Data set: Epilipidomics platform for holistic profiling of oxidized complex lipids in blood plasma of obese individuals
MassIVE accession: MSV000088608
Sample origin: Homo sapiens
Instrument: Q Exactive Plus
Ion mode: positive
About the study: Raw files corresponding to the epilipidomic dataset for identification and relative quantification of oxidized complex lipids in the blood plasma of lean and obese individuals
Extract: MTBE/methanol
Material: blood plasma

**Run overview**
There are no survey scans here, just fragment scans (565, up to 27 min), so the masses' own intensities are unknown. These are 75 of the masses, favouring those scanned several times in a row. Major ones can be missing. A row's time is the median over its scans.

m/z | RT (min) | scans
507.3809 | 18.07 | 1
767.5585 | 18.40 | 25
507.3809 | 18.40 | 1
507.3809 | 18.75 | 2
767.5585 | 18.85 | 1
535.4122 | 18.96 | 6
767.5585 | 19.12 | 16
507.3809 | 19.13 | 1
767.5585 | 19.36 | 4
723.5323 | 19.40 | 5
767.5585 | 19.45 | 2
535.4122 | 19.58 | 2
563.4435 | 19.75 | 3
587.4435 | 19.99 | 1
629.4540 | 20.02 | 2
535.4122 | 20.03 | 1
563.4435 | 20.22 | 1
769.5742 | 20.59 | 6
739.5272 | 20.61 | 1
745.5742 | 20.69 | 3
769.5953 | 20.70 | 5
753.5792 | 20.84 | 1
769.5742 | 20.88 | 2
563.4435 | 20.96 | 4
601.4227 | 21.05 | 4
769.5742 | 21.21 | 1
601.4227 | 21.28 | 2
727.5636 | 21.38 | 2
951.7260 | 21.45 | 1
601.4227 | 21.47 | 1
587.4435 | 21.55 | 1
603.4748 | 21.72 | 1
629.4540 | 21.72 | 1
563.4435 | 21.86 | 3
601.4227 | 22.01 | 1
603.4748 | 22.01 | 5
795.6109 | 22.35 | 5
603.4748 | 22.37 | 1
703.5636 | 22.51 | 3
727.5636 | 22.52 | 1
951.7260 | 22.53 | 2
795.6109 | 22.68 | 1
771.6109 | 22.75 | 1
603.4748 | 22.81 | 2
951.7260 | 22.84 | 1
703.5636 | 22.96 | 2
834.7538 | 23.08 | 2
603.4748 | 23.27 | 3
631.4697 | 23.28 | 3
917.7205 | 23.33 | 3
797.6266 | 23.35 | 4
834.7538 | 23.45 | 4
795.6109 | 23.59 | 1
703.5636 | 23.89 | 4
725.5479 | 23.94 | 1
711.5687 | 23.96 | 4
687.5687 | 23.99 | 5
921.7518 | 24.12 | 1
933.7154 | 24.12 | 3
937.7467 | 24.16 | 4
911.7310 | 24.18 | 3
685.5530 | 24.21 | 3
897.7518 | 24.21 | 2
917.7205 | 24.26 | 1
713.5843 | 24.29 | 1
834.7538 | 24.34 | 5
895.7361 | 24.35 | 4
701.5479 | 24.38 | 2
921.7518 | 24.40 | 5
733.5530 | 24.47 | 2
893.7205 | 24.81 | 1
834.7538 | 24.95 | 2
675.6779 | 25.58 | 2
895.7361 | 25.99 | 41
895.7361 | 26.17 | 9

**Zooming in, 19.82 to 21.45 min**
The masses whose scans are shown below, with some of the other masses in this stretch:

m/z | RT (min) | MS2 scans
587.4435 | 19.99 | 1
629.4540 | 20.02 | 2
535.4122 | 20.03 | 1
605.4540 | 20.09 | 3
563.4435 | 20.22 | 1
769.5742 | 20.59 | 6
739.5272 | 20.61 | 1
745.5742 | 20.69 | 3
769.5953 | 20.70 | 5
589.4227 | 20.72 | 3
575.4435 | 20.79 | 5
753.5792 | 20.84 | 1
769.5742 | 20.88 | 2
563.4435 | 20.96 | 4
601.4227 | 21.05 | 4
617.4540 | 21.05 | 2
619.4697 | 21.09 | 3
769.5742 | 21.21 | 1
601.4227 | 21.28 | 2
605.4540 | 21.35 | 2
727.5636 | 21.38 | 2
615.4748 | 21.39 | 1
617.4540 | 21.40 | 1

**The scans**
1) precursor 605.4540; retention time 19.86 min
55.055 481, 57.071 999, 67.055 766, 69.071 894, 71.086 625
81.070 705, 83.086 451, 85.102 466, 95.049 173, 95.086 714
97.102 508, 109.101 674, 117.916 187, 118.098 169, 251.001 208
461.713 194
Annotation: Small ions: 118.098 C4H12N3O+, 109.101 C8H13+, 97.102 C7H13+, 95.086 C7H11+, 85.102 C6H13+, 83.086 C6H11+, 81.070 C6H9+, 71.086 C5H11+, 69.071 C5H9+.

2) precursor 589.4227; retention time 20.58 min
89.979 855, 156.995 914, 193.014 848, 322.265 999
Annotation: Best ion formula, uncertain: C32H62O7P+. A better scan would help confirm this.

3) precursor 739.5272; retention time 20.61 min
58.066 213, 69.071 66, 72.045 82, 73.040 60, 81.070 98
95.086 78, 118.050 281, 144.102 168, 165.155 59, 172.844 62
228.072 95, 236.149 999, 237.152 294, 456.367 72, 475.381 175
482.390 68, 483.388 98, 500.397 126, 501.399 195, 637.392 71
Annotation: Small ions: 144.102 C7H14NO2+, 118.050 C4H8NO3+, 95.086 C7H11+, 81.070 C6H9+, 73.040 C2H5N2O+, 69.071 C5H9+.

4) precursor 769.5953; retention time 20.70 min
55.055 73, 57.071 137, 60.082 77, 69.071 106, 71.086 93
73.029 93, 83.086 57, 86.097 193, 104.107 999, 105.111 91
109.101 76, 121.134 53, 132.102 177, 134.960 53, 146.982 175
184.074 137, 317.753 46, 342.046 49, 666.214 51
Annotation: Small ions: 132.102 C6H14NO2+, 109.101 C8H13+, 104.107 C5H14NO+, 86.097 C5H12N+, 83.086 C6H11+, 71.086 C5H11+, 69.071 C5H9+.

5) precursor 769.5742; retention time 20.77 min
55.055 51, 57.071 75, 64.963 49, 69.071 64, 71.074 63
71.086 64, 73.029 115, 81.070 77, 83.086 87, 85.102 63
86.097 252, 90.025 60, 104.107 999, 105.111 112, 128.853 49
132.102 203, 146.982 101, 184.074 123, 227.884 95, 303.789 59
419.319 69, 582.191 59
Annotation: Small ions: 132.102 C6H14NO2+, 104.107 C5H14NO+, 86.097 C5H12N+, 85.102 C6H13+, 83.086 C6H11+, 81.070 C6H9+, 71.086 C5H11+, 69.071 C5H9+.

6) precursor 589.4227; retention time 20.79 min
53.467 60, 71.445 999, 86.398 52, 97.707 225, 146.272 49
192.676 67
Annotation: Best ion formula, uncertain: C32H62O7P+. A better scan would help confirm this. Some main peaks are unassigned, so the spectrum may be mixed.

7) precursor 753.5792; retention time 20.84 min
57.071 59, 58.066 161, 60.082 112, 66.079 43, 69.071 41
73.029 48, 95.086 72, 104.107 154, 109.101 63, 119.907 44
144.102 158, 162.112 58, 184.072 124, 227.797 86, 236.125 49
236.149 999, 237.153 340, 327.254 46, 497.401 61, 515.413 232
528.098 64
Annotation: Small ions: 109.101 C8H13+, 104.107 C5H14NO+, 95.086 C7H11+.

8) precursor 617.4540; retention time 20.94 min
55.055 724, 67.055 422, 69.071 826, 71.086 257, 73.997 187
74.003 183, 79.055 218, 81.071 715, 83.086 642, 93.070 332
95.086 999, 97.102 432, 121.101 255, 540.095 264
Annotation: Small ions: 121.101 C9H13+, 97.102 C7H13+, 95.086 C7H11+, 93.070 C7H9+, 83.086 C6H11+, 81.071 C6H9+, 79.055 C6H7+, 71.086 C5H11+.

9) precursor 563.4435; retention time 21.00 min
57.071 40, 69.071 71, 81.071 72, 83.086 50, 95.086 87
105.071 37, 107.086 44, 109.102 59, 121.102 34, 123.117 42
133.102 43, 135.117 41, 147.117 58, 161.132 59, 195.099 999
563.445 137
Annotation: Best ion formula, uncertain: C36H60NaO3+. Class: Steroids and steroid derivatives.
Fragment ions: 563.445 = precursor; 195.099 = C9H16NaO3+; 161.132 = C12H17+; 147.117 = C11H15+; 135.117 = C10H15+; 133.102 = C10H13+; 123.117 = C9H15+; 109.102 = C8H13+; 107.086 = C8H11+; 95.086 = C7H11+; 83.086 = C6H11+; 81.071 = C6H9+; 69.071 = C5H9+
Chance of each structure for C36H60O3 [M+Na]+: CC(C)CCCC(C)C1CCC2C3CC=C4CC(OC(=O)CCCCCCCC=O)CCC4(C)C3CCC12C 0.34; CC(=O)CCCCCCC(=O)OC1CCC2(C)C(=CCC3C2CCC2(C)C(C(C)CCCC(C)C)CCC32)C1 0.07; other 0.59

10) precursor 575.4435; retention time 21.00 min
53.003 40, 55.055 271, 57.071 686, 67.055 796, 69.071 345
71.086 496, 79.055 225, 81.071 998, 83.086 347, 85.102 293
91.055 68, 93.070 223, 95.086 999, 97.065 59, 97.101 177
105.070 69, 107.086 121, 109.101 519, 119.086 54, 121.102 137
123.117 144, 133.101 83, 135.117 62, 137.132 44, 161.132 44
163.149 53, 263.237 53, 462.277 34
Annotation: Small ions: 163.149 C12H19+, 135.117 C10H15+, 133.101 C10H13+, 123.117 C9H15+, 121.102 C9H13+, 119.086 C9H11+, 109.101 C8H13+, 107.086 C8H11+, 105.070 C8H9+, 97.101 C7H13+, 97.065 C6H9O+, 95.086 C7H11+, 93.070 C7H9+, 91.055 C7H7+, 85.102 C6H13+, 83.086 C6H11+, 81.071 C6H9+, 79.055 C6H7+, 71.086 C5H11+.

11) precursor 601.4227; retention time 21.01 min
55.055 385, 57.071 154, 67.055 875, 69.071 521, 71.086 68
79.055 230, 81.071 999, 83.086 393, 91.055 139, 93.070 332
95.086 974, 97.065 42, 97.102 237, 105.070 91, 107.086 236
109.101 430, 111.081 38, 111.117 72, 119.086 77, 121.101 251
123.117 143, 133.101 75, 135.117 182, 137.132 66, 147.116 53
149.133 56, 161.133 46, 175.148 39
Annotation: Small ions: 149.133 C11H17+, 123.117 C9H15+, 121.101 C9H13+, 119.086 C9H11+, 111.117 C8H15+, 109.101 C8H13+, 107.086 C8H11+, 105.070 C8H9+, 97.102 C7H13+, 95.086 C7H11+, 93.070 C7H9+, 91.055 C7H7+, 83.086 C6H11+, 81.071 C6H9+, 79.055 C6H7+, 71.086 C5H11+.

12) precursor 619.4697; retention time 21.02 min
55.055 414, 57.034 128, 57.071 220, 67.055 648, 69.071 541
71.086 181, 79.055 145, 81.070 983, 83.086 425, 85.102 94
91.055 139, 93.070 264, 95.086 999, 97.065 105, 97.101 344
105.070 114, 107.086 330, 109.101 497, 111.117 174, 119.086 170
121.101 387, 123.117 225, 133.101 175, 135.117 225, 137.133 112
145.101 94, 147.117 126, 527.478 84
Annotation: Best ion formula, uncertain: C41H63O4+.
Fragment ions: 147.117 = C11H15+; 145.101 = C11H13+; 137.133 = C10H17+; 135.117 = C10H15+; 133.101 = C10H13+; 123.117 = C9H15+; 121.101 = C9H13+; 119.086 = C9H11+; 111.117 = C8H15+; 109.101 = C8H13+; 107.086 = C8H11+; 105.070 = C8H9+; 97.101 = C7H13+; 97.065 = C6H9O+; 95.086 = C7H11+; 93.070 = C7H9+; 91.055 = C7H7+; 85.102 = C6H13+; 83.086 = C6H11+; 81.070 = C6H9+; 79.055 = C6H7+; 71.086 = C5H11+; 69.071 = C5H9+; 67.055 = C5H7+; 57.071 = C4H9+; 57.034 = C3H5O+; 55.055 = C4H7+

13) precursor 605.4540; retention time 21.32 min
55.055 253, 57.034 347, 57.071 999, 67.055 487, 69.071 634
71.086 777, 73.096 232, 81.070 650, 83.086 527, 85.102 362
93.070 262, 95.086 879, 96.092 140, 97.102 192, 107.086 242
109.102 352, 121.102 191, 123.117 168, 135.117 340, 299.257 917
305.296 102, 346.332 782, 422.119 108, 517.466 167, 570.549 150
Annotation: Small ions: 135.117 C10H15+, 123.117 C9H15+, 121.102 C9H13+, 109.102 C8H13+, 107.086 C8H11+, 97.102 C7H13+, 95.086 C7H11+, 93.070 C7H9+, 85.102 C6H13+, 83.086 C6H11+, 81.070 C6H9+, 71.086 C5H11+, 69.071 C5H9+, 67.055 C5H7+.

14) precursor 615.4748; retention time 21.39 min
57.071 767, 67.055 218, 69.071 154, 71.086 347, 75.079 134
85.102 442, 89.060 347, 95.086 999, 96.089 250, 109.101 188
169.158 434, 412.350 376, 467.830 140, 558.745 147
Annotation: Small ions: 109.101 C8H13+, 95.086 C7H11+, 89.060 C4H9O2+, 85.102 C6H13+, 71.086 C5H11+, 69.071 C5H9+.

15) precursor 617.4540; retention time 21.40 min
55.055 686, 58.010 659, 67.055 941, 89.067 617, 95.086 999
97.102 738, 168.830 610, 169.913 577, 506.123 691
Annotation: Tentatively the lipid PA 31:0 (C34H67O8P, [M+H-H2O]+). A better scan would help confirm this.
Fragment ions: 97.102 = C7H13+; 95.086 = C7H11+; 67.055 = C5H7+; 55.055 = C4H7+

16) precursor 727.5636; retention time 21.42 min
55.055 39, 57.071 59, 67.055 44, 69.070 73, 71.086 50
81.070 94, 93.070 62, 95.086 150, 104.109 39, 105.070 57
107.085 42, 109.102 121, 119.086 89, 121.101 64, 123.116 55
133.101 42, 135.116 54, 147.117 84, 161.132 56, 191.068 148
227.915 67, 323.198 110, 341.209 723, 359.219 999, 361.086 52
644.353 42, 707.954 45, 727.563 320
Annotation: Best ion formula, uncertain: C47H76NaO4+.

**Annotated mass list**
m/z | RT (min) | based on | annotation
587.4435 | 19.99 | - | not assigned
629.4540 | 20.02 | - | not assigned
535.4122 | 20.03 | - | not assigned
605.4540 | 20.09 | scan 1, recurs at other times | not assigned (perhaps background, or a peak's tail)
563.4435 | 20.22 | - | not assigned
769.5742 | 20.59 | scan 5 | not assigned
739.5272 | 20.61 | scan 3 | not assigned
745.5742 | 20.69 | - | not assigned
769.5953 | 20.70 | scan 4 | not assigned
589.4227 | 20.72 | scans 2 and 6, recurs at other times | tentatively C32H62O7P+ (perhaps background, or a peak's tail)
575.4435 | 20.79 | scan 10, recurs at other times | not assigned (perhaps background, or a peak's tail)
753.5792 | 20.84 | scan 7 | not assigned
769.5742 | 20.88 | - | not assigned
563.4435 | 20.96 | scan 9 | tentatively C36H60NaO3+
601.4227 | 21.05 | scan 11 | not assigned
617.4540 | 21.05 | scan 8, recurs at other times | not assigned (perhaps background, or a peak's tail)
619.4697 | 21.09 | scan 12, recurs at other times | tentatively C41H63O4+ (perhaps background, or a peak's tail)
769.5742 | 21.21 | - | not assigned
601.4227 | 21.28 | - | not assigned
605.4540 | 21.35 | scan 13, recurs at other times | not assigned (perhaps background, or a peak's tail)
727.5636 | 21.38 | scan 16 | tentatively C47H76NaO4+
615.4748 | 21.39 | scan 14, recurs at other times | not assigned (perhaps background, or a peak's tail)
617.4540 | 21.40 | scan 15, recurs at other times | tentatively PA 31:0, C34H67O8P [M+H-H2O]+ (perhaps background, or a peak's tail)